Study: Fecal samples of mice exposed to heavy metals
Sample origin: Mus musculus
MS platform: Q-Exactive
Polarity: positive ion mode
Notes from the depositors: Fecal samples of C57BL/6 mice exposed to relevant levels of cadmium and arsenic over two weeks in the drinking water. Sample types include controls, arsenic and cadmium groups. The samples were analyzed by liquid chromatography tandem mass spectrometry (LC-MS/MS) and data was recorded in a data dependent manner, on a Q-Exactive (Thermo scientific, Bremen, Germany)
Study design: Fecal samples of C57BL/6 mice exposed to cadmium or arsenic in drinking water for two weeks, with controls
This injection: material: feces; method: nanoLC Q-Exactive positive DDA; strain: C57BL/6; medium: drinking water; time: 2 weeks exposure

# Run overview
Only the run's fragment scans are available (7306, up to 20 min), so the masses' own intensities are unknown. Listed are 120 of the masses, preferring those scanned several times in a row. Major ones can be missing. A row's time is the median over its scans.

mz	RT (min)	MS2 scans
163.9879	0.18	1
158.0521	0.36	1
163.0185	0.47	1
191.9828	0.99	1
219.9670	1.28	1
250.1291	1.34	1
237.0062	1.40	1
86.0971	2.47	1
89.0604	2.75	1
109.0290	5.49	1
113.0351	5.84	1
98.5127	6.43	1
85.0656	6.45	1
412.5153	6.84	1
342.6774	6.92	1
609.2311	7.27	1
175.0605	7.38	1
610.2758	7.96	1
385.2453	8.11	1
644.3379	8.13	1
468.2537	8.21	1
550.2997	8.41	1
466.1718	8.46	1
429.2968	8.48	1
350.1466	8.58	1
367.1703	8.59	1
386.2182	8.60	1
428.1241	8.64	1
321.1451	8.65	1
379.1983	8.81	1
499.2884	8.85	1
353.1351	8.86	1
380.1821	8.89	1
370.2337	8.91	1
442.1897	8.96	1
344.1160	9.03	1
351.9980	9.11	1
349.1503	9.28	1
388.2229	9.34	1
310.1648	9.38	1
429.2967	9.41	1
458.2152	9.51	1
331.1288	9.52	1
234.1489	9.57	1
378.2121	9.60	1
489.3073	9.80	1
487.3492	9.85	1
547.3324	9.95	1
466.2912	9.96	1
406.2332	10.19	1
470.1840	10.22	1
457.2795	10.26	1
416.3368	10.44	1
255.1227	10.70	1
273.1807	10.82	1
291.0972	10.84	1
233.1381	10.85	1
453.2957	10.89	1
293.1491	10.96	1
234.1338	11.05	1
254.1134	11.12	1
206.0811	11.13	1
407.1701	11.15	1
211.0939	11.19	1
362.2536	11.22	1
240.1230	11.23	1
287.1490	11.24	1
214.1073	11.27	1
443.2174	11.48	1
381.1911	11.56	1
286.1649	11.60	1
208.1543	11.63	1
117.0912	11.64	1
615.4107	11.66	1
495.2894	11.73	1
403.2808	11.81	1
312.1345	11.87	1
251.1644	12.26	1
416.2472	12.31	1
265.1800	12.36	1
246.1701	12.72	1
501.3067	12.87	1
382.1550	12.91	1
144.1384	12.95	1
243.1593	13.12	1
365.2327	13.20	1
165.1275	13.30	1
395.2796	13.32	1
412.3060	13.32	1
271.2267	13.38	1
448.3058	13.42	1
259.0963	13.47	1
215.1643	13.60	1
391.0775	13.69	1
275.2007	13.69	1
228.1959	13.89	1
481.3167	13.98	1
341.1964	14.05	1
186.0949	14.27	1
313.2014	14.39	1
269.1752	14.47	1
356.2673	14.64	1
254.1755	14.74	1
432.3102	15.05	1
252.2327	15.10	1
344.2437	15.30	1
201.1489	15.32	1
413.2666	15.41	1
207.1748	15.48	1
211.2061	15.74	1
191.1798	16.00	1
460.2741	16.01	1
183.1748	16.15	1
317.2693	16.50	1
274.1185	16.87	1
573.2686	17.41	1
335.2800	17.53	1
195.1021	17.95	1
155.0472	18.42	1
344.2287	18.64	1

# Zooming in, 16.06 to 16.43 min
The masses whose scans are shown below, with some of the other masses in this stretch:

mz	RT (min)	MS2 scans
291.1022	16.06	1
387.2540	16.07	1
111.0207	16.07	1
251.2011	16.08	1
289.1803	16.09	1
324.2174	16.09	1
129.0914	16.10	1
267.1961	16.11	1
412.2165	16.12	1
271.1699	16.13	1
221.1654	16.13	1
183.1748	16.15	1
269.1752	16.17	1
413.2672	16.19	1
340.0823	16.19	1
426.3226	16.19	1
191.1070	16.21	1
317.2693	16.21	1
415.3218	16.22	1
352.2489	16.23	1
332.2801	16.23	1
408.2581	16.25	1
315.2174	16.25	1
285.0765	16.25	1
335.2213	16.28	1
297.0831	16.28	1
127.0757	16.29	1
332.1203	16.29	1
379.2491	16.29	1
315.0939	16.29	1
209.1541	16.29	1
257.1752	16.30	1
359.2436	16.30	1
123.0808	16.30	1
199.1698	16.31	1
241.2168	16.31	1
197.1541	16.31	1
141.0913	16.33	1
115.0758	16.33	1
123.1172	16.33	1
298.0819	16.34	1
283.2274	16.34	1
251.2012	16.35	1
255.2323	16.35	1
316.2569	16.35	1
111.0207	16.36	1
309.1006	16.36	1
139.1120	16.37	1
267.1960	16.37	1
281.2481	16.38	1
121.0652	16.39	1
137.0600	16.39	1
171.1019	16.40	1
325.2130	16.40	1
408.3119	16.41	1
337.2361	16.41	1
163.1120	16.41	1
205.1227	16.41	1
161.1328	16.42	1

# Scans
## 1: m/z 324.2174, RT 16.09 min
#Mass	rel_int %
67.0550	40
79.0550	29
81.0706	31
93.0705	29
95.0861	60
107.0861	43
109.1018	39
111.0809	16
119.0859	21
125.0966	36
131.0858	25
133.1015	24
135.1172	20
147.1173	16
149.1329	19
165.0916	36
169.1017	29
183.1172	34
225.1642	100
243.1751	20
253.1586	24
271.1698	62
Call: Likely formula C18H26O4 ([M+NH4]+, ion C18H30NO4+).
Annotated peaks:
  67.0550: C5H7+
  79.0550: C6H7+
  81.0706: C6H9+
  93.0705: C7H9+
  95.0861: C7H11+
  107.0861: C8H11+
  109.1018: C8H13+
  111.0809: C7H11O+
  119.0859: C9H11+
  125.0966: C8H13O+
  131.0858: C10H11+
  133.1015: C10H13+
  135.1172: C10H15+
  147.1173: C11H15+
  149.1329: C11H17+
  165.0916: C10H13O2+
  169.1017: C13H13+
  225.1642: C17H21+
  243.1751: C17H23O+
  253.1586: C18H21O+
  271.1698: C18H23O2+ loss of 2 H2O + NH3

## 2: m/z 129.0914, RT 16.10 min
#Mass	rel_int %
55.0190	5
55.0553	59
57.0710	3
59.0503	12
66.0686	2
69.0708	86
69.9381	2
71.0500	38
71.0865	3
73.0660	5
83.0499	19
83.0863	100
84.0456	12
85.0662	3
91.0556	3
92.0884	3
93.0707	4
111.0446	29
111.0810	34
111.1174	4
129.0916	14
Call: Likely formula C7H12O2 ([M+H]+, ion C7H13O2+).
Annotated peaks:
  55.0190: C3H3O+ loss of C4H10O
  55.0553: C4H7+ loss of C3H6O2
  59.0503: C3H7O+ loss of C4H6O
  69.0708: C5H9+ loss of C2H4O2
  71.0500: C4H7O+ loss of C3H6O
  73.0660: C4H9O+ loss of C3H4O
  83.0499: C5H7O+ loss of C2H6O
  83.0863: C6H11+ loss of CH2O2
  93.0707: C7H9+ loss of 2 H2O
  111.0810: C7H11O+ loss of H2O
  129.0916: precursor

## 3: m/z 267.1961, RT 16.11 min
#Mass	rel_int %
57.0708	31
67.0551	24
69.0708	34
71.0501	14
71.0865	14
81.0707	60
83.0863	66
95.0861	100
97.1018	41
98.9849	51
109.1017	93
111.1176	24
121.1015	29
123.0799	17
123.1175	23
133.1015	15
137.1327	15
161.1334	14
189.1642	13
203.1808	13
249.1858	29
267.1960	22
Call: A weak lead: FA 16:2;O2, C16H28O4, [M+H-H2O]+.
Annotated peaks:
  57.0708: C4H9+
  67.0551: C5H7+
  69.0708: C5H9+
  71.0501: C4H7O+
  71.0865: C5H11+
  81.0707: C6H9+
  83.0863: C6H11+
  95.0861: C7H11+
  97.1018: C7H13+
  109.1017: C8H13+
  111.1176: C8H15+
  121.1015: C9H13+
  123.1175: C9H15+
  133.1015: C10H13+
  137.1327: C10H17+
  161.1334: C12H17+
  189.1642: C14H21+ loss of C2H6O3
  203.1808: C15H23+ loss of CH2O2 + H2O
  249.1858: C16H25O2+ loss of H2O
  267.1960: precursor

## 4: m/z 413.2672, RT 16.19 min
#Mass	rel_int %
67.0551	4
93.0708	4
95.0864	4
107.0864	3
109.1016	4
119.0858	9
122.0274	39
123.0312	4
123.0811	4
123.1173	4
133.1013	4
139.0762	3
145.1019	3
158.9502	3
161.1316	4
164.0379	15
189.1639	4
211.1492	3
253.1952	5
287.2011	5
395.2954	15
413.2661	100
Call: Tentative composition C24H38NaO4+. This scan alone may not settle the call.

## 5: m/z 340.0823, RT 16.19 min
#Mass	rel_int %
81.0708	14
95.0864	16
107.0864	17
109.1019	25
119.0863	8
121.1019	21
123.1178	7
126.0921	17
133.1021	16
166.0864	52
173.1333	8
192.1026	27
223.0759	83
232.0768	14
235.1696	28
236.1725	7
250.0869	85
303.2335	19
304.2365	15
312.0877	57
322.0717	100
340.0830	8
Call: Likely formula C18H13NO6 ([M+H]+, ion C18H14NO6+). This scan alone may not settle the call.
Annotated peaks:
  223.0759: C15H11O2+
  232.0768: C16H10NO+
  250.0869: C16H12NO2+ loss of C2H2O4
  312.0877: C17H14NO5+ loss of CO
  322.0717: C18H12NO5+ loss of H2O
  340.0830: precursor

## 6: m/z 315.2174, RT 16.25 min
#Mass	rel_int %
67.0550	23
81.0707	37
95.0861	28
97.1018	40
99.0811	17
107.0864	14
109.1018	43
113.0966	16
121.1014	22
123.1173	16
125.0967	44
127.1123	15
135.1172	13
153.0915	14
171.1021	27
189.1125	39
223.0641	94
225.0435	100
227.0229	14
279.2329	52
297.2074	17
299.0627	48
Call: Probably not a sample metabolite as such: magnesium adduct ion, MgC16H34NOCl+.

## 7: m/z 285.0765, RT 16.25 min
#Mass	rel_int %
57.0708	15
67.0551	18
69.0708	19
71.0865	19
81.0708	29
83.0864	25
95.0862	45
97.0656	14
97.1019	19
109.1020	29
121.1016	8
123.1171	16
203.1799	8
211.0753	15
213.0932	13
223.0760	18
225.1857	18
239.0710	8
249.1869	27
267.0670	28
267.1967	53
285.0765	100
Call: Neutral losses: H2O to 267.0670, CH2O2 to 239.0710. By mass alone: 97.0656 C6H9O+, 83.0864 C6H11+, 81.0708 C6H9+, 71.0865 C5H11+, 69.0708 C5H9+, 67.0551 C5H7+, 57.0708 C4H9+.

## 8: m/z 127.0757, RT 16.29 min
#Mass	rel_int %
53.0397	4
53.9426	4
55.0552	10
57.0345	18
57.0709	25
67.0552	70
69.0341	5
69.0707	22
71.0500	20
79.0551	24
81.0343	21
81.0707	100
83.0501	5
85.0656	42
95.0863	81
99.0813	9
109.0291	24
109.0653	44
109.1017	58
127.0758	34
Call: Likely formula C7H10O2 ([M+H]+, ion C7H11O2+).
Annotated peaks:
  55.0552: C4H7+ loss of C3H4O2
  57.0345: C3H5O+ loss of C4H6O
  57.0709: C4H9+ loss of C3H2O2
  67.0552: C5H7+ loss of C2H4O2
  69.0341: C4H5O+ loss of C3H6O
  69.0707: C5H9+ loss of C2H2O2
  71.0500: C4H7O+ loss of C3H4O
  79.0551: C6H7+ loss of CH4O2
  81.0343: C5H5O+ loss of C2H6O
  81.0707: C6H9+ loss of CH2O2
  83.0501: C5H7O+ loss of C2H4O
  85.0656: C5H9O+ loss of C2H2O
  99.0813: C6H11O+ loss of CO
  109.0653: C7H9O+ loss of H2O
  127.0758: precursor

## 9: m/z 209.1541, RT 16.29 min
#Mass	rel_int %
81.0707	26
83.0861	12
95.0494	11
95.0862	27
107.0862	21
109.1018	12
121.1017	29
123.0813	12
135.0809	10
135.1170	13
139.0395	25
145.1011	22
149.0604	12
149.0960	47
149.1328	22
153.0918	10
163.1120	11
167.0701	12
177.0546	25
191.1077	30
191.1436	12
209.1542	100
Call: Ion formula C13H21O2+; adduct and structure open.
Annotated peaks:
  81.0707: C6H9+
  83.0861: C6H11+
  95.0494: C6H7O+
  95.0862: C7H11+
  107.0862: C8H11+
  109.1018: C8H13+
  121.1017: C9H13+ loss of C4H8O2
  123.0813: C8H11O+ loss of C5H10O
  135.0809: C9H11O+ loss of C4H10O
  135.1170: C10H15+ loss of C3H6O2
  145.1011: C11H13+
  149.0960: C10H13O+ loss of C3H8O
  149.1328: C11H17+ loss of C2H4O2
  153.0918: C9H13O2+ loss of C4H8
  163.1120: C11H15O+ loss of C2H6O
  191.1436: C13H19O+ loss of H2O
  209.1542: precursor

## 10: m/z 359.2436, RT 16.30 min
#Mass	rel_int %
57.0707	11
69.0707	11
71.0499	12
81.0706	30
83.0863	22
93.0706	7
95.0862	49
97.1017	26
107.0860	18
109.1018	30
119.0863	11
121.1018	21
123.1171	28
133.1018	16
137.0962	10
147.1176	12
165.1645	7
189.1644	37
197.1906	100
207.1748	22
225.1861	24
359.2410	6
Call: Tentative composition C19H35O6+.
Annotated peaks:
  57.0707: C4H9+
  69.0707: C5H9+
  71.0499: C4H7O+
  81.0706: C6H9+
  83.0863: C6H11+
  93.0706: C7H9+
  95.0862: C7H11+
  97.1017: C7H13+
  107.0860: C8H11+
  109.1018: C8H13+
  119.0863: C9H11+
  121.1018: C9H13+
  123.1171: C9H15+
  133.1018: C10H13+
  137.0962: C9H13O+
  147.1176: C11H15+
  165.1645: C12H21+
  189.1644: C14H21+
  197.1906: C13H25O+
  207.1748: C14H23O+
  225.1861: C14H25O2+
  359.2410: precursor

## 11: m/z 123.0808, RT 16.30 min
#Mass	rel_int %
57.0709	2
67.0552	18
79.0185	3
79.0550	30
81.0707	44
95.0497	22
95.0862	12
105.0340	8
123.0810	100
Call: Likely formula C8H10O ([M+H]+, ion C8H11O+).
Annotated peaks:
  57.0709: C4H9+ loss of C4H2O
  67.0552: C5H7+ loss of C3H4O
  79.0185: C5H3O+ loss of C3H8
  79.0550: C6H7+ loss of C2H4O
  81.0707: C6H9+ loss of C2H2O
  95.0497: C6H7O+ loss of C2H4
  95.0862: C7H11+ loss of CO
  123.0810: precursor
Chance of each structure for C8H10O [M+H]+:
  4-Ethylphenol, CCc1ccc(O)cc1: 0.07
  1-Phenylethanol, CC(O)c1ccccc1: 0.07
  2-Ethylphenol, CCc1ccccc1O: 0.04
  2-Methylbenzyl alcohol, Cc1ccccc1CO: 0.03
  not listed: 0.79

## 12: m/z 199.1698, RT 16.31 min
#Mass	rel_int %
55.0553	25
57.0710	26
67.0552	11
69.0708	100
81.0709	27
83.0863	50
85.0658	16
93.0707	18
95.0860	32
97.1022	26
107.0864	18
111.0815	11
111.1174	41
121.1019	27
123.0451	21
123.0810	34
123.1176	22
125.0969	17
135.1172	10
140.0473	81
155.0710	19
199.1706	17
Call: Likely formula C12H22O2 ([M+H]+, ion C12H23O2+).
Annotated peaks:
  55.0553: C4H7+
  57.0710: C4H9+
  67.0552: C5H7+
  69.0708: C5H9+
  81.0709: C6H9+
  83.0863: C6H11+
  85.0658: C5H9O+
  93.0707: C7H9+
  95.0860: C7H11+
  97.1022: C7H13+
  107.0864: C8H11+
  111.0815: C7H11O+ loss of C5H12O
  111.1174: C8H15+ loss of C4H8O2
  121.1019: C9H13+
  123.1176: C9H15+ loss of C3H8O2
  125.0969: C8H13O+ loss of C4H10O
  135.1172: C10H15+
  199.1706: precursor
Chance of each structure for C12H22O2 [M+H]+:
  5-Dodecanolide, CCCCCCCC1CCCC(=O)O1: 0.06
  oct-7-enyl 2-methylpropanoate, C=CCCCCCCOC(=O)C(C)C: 0.04
  not listed: 0.90

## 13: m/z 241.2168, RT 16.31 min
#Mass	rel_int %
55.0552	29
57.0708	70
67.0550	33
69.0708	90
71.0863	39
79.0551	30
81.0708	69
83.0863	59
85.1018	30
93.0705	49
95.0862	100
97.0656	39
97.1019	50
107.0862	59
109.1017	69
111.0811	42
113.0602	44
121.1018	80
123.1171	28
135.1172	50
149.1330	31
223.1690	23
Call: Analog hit: FA 18:1 | [M+H]+ | delta -42.0470 | -C3H6. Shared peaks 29, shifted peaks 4. Formula C15H28O2, [M+H]+. Most simply C3H6 fewer (shorter chain), position undetermined. The scaffold is a hypothesis.
Annotated peaks:
  55.0552: C4H7+
  57.0708: C4H9+
  67.0550: C5H7+
  69.0708: C5H9+
  71.0863: C5H11+
  79.0551: C6H7+
  81.0708: C6H9+
  83.0863: C6H11+
  85.1018: C6H13+
  93.0705: C7H9+
  95.0862: C7H11+
  97.0656: C6H9O+
  97.1019: C7H13+
  107.0862: C8H11+
  109.1017: C8H13+
  111.0811: C7H11O+
  121.1018: C9H13+
  123.1171: C9H15+

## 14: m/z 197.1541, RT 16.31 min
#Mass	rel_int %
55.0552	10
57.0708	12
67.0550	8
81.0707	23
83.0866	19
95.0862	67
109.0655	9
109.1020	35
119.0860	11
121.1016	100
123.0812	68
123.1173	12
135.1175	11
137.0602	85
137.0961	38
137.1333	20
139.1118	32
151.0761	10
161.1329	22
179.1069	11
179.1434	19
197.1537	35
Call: Ion formula C12H21O2+; adduct and structure open.
Annotated peaks:
  55.0552: C4H7+
  57.0708: C4H9+
  67.0550: C5H7+
  81.0707: C6H9+
  83.0866: C6H11+
  95.0862: C7H11+
  109.0655: C7H9O+ loss of C5H12O
  109.1020: C8H13+ loss of C4H8O2
  119.0860: C9H11+
  121.1016: C9H13+ loss of C3H8O2
  123.0812: C8H11O+ loss of C4H10O
  123.1173: C9H15+ loss of C3H6O2
  135.1175: C10H15+ loss of C2H6O2
  137.0961: C9H13O+ loss of C3H8O
  137.1333: C10H17+ loss of C2H4O2
  139.1118: C9H15O+ loss of C3H6O
  161.1329: C12H17+ loss of 2 H2O
  179.1434: C12H19O+ loss of H2O
  197.1537: precursor

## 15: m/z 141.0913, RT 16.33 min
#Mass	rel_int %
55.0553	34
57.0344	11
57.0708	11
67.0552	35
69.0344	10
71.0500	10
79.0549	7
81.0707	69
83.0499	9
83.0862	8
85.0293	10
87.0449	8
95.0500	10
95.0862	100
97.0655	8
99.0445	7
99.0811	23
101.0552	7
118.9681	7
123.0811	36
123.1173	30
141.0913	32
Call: Ion formula C8H13O2+; adduct and structure open.
Annotated peaks:
  55.0553: C4H7+ loss of C4H6O2
  57.0344: C3H5O+ loss of C5H8O
  57.0708: C4H9+ loss of C4H4O2
  67.0552: C5H7+ loss of C3H6O2
  69.0344: C4H5O+ loss of C4H8O
  71.0500: C4H7O+ loss of C4H6O
  79.0549: C6H7+ loss of C2H6O2
  81.0707: C6H9+ loss of C2H4O2
  83.0499: C5H7O+ loss of C3H6O
  83.0862: C6H11+ loss of C2H2O2
  85.0293: C4H5O2+ loss of C4H8
  87.0449: C4H7O2+ loss of C4H6
  95.0500: C6H7O+ loss of C2H6O
  95.0862: C7H11+ loss of CH2O2
  97.0655: C6H9O+ loss of C2H4O
  99.0445: C5H7O2+ loss of C3H6
  99.0811: C6H11O+ loss of C2H2O
  123.0811: C8H11O+ loss of H2O
  141.0913: precursor

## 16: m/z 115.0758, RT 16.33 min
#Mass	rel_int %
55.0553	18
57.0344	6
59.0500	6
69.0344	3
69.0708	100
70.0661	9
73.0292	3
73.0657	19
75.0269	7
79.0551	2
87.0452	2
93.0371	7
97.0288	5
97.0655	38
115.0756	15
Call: Ion formula C6H11O2+; adduct and structure open. Likely class: Lactones.
Annotated peaks:
  55.0553: C4H7+ loss of C2H4O2
  57.0344: C3H5O+ loss of C3H6O
  59.0500: C3H7O+ loss of C3H4O
  69.0708: C5H9+ loss of CH2O2
  73.0657: C4H9O+ loss of C2H2O
  97.0655: C6H9O+ loss of H2O
  115.0756: precursor

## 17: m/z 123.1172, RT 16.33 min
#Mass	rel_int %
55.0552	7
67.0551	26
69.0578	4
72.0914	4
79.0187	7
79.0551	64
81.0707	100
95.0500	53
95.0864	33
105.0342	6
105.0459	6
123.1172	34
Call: Ion formula C9H15+; adduct and structure open.
Annotated peaks:
  55.0552: C4H7+ loss of C5H8
  67.0551: C5H7+ loss of C4H8
  79.0551: C6H7+ loss of C3H8
  81.0707: C6H9+ loss of C3H6
  95.0864: C7H11+ loss of C2H4
  123.1172: precursor

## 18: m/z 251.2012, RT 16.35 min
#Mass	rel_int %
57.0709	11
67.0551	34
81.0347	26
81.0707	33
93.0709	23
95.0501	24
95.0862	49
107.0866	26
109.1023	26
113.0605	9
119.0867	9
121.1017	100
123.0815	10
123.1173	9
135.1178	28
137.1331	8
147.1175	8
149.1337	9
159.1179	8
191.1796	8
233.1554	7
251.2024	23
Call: Likely formula C16H26O2 ([M+H]+, ion C16H27O2+).
Annotated peaks:
  57.0709: C4H9+
  67.0551: C5H7+
  81.0347: C5H5O+
  81.0707: C6H9+
  93.0709: C7H9+
  95.0501: C6H7O+
  95.0862: C7H11+
  107.0866: C8H11+
  109.1023: C8H13+
  113.0605: C6H9O2+
  119.0867: C9H11+
  121.1017: C9H13+
  123.0815: C8H11O+
  123.1173: C9H15+
  135.1178: C10H15+
  137.1331: C10H17+
  147.1175: C11H15+
  149.1337: C11H17+
  191.1796: C14H23+ loss of C2H4O2
  251.2024: precursor

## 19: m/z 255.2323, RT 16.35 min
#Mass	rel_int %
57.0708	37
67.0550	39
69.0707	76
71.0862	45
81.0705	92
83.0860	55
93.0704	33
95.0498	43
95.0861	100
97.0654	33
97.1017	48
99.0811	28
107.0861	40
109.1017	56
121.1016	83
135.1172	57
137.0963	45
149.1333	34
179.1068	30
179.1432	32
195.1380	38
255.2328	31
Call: Ion formula C16H31O2+; adduct and structure open.
Annotated peaks:
  57.0708: C4H9+
  67.0550: C5H7+
  69.0707: C5H9+
  71.0862: C5H11+
  81.0705: C6H9+
  83.0860: C6H11+
  93.0704: C7H9+
  95.0498: C6H7O+
  95.0861: C7H11+
  97.0654: C6H9O+
  97.1017: C7H13+
  99.0811: C6H11O+
  107.0861: C8H11+
  109.1017: C8H13+
  121.1016: C9H13+
  135.1172: C10H15+
  137.0963: C9H13O+
  255.2328: precursor

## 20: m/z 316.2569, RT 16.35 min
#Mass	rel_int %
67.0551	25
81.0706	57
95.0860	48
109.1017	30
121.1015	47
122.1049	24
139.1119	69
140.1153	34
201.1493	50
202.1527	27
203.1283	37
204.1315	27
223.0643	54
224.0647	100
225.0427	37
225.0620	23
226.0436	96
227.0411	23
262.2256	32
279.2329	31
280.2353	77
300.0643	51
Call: Tentative composition C18H35O4+. What was isolated is the M+1 isotope of that ion.

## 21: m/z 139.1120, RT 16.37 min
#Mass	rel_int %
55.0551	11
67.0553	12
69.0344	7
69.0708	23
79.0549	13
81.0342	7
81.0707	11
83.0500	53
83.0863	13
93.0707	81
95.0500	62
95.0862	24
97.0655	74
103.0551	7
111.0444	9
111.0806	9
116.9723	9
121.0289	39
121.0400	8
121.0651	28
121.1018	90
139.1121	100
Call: Ion formula C9H15O+; adduct and structure open.
Annotated peaks:
  55.0551: C4H7+ loss of C5H8O
  67.0553: C5H7+ loss of C4H8O
  69.0344: C4H5O+ loss of C5H10
  69.0708: C5H9+ loss of C4H6O
  79.0549: C6H7+ loss of C3H8O
  81.0342: C5H5O+ loss of C4H10
  81.0707: C6H9+ loss of C3H6O
  83.0500: C5H7O+ loss of C4H8
  83.0863: C6H11+ loss of C3H4O
  93.0707: C7H9+ loss of C2H6O
  95.0500: C6H7O+ loss of C3H8
  95.0862: C7H11+ loss of C2H4O
  97.0655: C6H9O+ loss of C3H6
  111.0806: C7H11O+ loss of C2H4
  121.1018: C9H13+ loss of H2O
  139.1121: precursor

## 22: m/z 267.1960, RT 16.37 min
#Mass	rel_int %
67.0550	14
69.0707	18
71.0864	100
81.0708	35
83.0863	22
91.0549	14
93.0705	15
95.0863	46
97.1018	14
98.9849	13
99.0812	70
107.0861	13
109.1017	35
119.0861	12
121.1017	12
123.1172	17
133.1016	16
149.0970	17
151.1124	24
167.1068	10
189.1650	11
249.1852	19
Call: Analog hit: FA 18:2;O | [M+H]+ | delta -30.0470 | -C2H6. (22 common, 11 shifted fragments) Ion C16H27O3+, neutral C16H26O3. The formula is firmer than the structure.
Annotated peaks:
  67.0550: C5H7+
  69.0707: C5H9+
  71.0864: C5H11+
  81.0708: C6H9+
  83.0863: C6H11+
  91.0549: C7H7+
  93.0705: C7H9+
  95.0863: C7H11+
  97.1018: C7H13+
  99.0812: C6H11O+
  107.0861: C8H11+
  109.1017: C8H13+
  119.0861: C9H11+
  121.1017: C9H13+
  123.1172: C9H15+
  133.1016: C10H13+
  151.1124: C10H15O+
  249.1852: C16H25O2+ loss of H2O

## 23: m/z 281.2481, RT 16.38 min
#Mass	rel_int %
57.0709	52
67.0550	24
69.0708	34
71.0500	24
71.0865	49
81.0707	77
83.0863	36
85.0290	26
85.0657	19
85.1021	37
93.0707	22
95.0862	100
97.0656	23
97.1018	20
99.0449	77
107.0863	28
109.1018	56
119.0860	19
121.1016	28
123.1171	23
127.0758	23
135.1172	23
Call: Ion formula C18H33O2+; adduct and structure open.
Annotated peaks:
  57.0709: C4H9+
  67.0550: C5H7+
  69.0708: C5H9+
  71.0500: C4H7O+
  71.0865: C5H11+
  81.0707: C6H9+
  83.0863: C6H11+
  85.0290: C4H5O2+
  85.0657: C5H9O+
  85.1021: C6H13+
  93.0707: C7H9+
  95.0862: C7H11+
  97.0656: C6H9O+
  97.1018: C7H13+
  99.0449: C5H7O2+
  107.0863: C8H11+
  109.1018: C8H13+
  119.0860: C9H11+
  121.1016: C9H13+
  123.1171: C9H15+
  127.0758: C7H11O2+
  135.1172: C10H15+
Chance of each structure for C18H32O2 [M+H]+:
  octadec-9-ene-2,5-dione, CCCCCCCCC=CCCCC(=O)CCC(C)=O: 0.06
  not listed: 0.94

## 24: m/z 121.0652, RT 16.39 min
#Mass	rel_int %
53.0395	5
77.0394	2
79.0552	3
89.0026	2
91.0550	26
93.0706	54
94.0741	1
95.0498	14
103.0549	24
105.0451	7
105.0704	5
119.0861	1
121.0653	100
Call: Ion formula C8H9O+; adduct and structure open. Likely class: Benzene and substituted derivatives.
Annotated peaks:
  53.0395: C4H5+ loss of C4H4O
  77.0394: C6H5+ loss of C2H4O
  79.0552: C6H7+ loss of C2H2O
  91.0550: C7H7+ loss of CH2O
  93.0706: C7H9+ loss of CO
  95.0498: C6H7O+ loss of C2H2
  103.0549: C8H7+ loss of H2O
  121.0653: precursor

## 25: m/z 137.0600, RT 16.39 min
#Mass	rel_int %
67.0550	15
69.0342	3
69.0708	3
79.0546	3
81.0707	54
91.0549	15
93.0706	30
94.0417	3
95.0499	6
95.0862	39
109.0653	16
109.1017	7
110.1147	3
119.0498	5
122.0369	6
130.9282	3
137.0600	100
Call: Likely formula C8H8O2 ([M+H]+, ion C8H9O2+).
Annotated peaks:
  67.0550: C5H7+ loss of C3H2O2
  69.0342: C4H5O+ loss of C4H4O
  79.0546: C6H7+ loss of C2H2O2
  81.0707: C6H9+ loss of C2O2
  91.0549: C7H7+ loss of CH2O2
  93.0706: C7H9+ loss of CO2
  95.0499: C6H7O+ loss of C2H2O
  109.0653: C7H9O+ loss of CO
  119.0498: C8H7O+ loss of H2O
  122.0369: C7H6O2+•
  137.0600: precursor

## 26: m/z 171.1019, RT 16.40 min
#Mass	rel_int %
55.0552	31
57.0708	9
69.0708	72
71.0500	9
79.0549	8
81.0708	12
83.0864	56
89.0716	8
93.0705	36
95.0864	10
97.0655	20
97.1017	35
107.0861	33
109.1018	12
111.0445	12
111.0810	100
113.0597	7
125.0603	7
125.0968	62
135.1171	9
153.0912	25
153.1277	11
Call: Level 3: related to the [M+H]+ ion of 6-[(2Z)-pent-2-en-1-yl]oxan-2-one, CCC=CCC1CCCC(=O)O1, with +O -CH2 (+1.9793 Da). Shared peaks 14, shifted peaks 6. That gives C9H14O3 ([M+H]+). The formula is firmer than the structure.
Annotated peaks:
  55.0552: C4H7+
  69.0708: C5H9+
  71.0500: C4H7O+
  79.0549: C6H7+ loss of C3H8O3
  81.0708: C6H9+ loss of C3H6O3
  83.0864: C6H11+ loss of C3H4O3
  93.0705: C7H9+ loss of C2H6O3
  95.0864: C7H11+ loss of C2H4O3
  97.0655: C6H9O+ loss of C3H6O2
  97.1017: C7H13+ loss of C2H2O3
  107.0861: C8H11+ loss of CH2O2 + H2O
  109.1018: C8H13+ loss of CH2O3
  111.0445: C6H7O2+ loss of C3H8O
  111.0810: C7H11O+ loss of C2H4O2
  113.0597: C6H9O2+ loss of C3H6O
  125.0603: C7H9O2+ loss of C2H6O
  125.0968: C8H13O+ loss of CH2O2
  153.0912: C9H13O2+ loss of H2O

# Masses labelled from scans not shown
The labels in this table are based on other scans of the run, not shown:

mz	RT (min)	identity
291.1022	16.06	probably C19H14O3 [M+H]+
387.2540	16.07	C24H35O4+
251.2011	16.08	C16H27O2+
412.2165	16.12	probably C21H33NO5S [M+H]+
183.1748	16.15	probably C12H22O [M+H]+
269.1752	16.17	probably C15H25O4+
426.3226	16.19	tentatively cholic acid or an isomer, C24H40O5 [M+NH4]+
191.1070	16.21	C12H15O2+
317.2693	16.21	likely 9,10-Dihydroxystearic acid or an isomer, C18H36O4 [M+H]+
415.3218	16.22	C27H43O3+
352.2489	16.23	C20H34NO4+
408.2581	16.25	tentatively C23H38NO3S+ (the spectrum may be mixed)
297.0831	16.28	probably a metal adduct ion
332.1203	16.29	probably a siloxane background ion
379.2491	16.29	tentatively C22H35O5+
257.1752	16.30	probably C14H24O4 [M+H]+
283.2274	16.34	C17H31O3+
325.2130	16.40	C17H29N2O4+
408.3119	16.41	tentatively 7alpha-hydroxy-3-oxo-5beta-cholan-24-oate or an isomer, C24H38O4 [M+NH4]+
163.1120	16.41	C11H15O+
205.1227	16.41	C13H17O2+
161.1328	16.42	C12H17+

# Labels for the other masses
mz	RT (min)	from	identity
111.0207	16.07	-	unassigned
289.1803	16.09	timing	probably [M+H-H2O]+ of the molecule that gives 324.2174 (C18H26O4)
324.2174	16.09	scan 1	probably C18H26O4 [M+NH4]+
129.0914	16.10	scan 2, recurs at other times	probably C7H12O2 [M+H]+ (perhaps background, or a peak's tail)
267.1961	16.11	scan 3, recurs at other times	tentatively FA 16:2;O2, C16H28O4 [M+H-H2O]+ (perhaps background, or a peak's tail)
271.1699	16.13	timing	probably [M+H-2H2O]+ of the molecule that gives 324.2174 (C18H26O4)
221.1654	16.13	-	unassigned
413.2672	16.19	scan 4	tentatively C24H38NaO4+
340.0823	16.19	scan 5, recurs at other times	probably C18H13NO6 [M+H]+ (perhaps background, or a peak's tail)
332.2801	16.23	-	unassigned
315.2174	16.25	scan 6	probably a magnesium adduct ion
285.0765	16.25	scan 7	unassigned
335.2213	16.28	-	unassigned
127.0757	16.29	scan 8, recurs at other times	probably C7H10O2 [M+H]+ (perhaps background, or a peak's tail)
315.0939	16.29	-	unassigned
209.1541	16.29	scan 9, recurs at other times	C13H21O2+ (perhaps background, or a peak's tail)
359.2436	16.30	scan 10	tentatively C19H35O6+
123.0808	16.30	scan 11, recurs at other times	probably C8H10O [M+H]+ (perhaps background, or a peak's tail)
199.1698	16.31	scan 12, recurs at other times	probably C12H22O2 [M+H]+ (perhaps background, or a peak's tail)
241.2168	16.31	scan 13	probably C15H28O2 [M+H]+
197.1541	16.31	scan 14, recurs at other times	C12H21O2+ (perhaps background, or a peak's tail)
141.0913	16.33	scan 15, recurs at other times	C8H13O2+ (perhaps background, or a peak's tail)
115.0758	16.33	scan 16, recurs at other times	C6H11O2+ (perhaps background, or a peak's tail)
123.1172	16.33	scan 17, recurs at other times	C9H15+ (perhaps background, or a peak's tail)
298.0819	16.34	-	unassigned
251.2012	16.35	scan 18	probably C16H26O2 [M+H]+
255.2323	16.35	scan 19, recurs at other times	C16H31O2+ (perhaps background, or a peak's tail)
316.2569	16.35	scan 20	perhaps an isotope peak of C18H35O4+
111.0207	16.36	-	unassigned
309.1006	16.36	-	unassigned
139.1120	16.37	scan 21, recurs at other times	C9H15O+ (perhaps background, or a peak's tail)
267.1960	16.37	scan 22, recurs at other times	probably C16H26O3 [M+H]+ (perhaps background, or a peak's tail)
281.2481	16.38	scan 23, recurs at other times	C18H33O2+ (perhaps background, or a peak's tail)
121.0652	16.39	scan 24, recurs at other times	C8H9O+ (perhaps background, or a peak's tail)
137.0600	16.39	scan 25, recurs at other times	probably C8H8O2 [M+H]+ (perhaps background, or a peak's tail)
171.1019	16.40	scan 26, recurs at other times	probably C9H14O3 [M+H]+ (perhaps background, or a peak's tail)
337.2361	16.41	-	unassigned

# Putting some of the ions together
- At 16.09 min, 3 masses probably come from one molecule, C18H26O4: 324.2174 [M+NH4]+, 289.1803 [M+H-H2O]+ and 271.1699 [M+H-2H2O]+.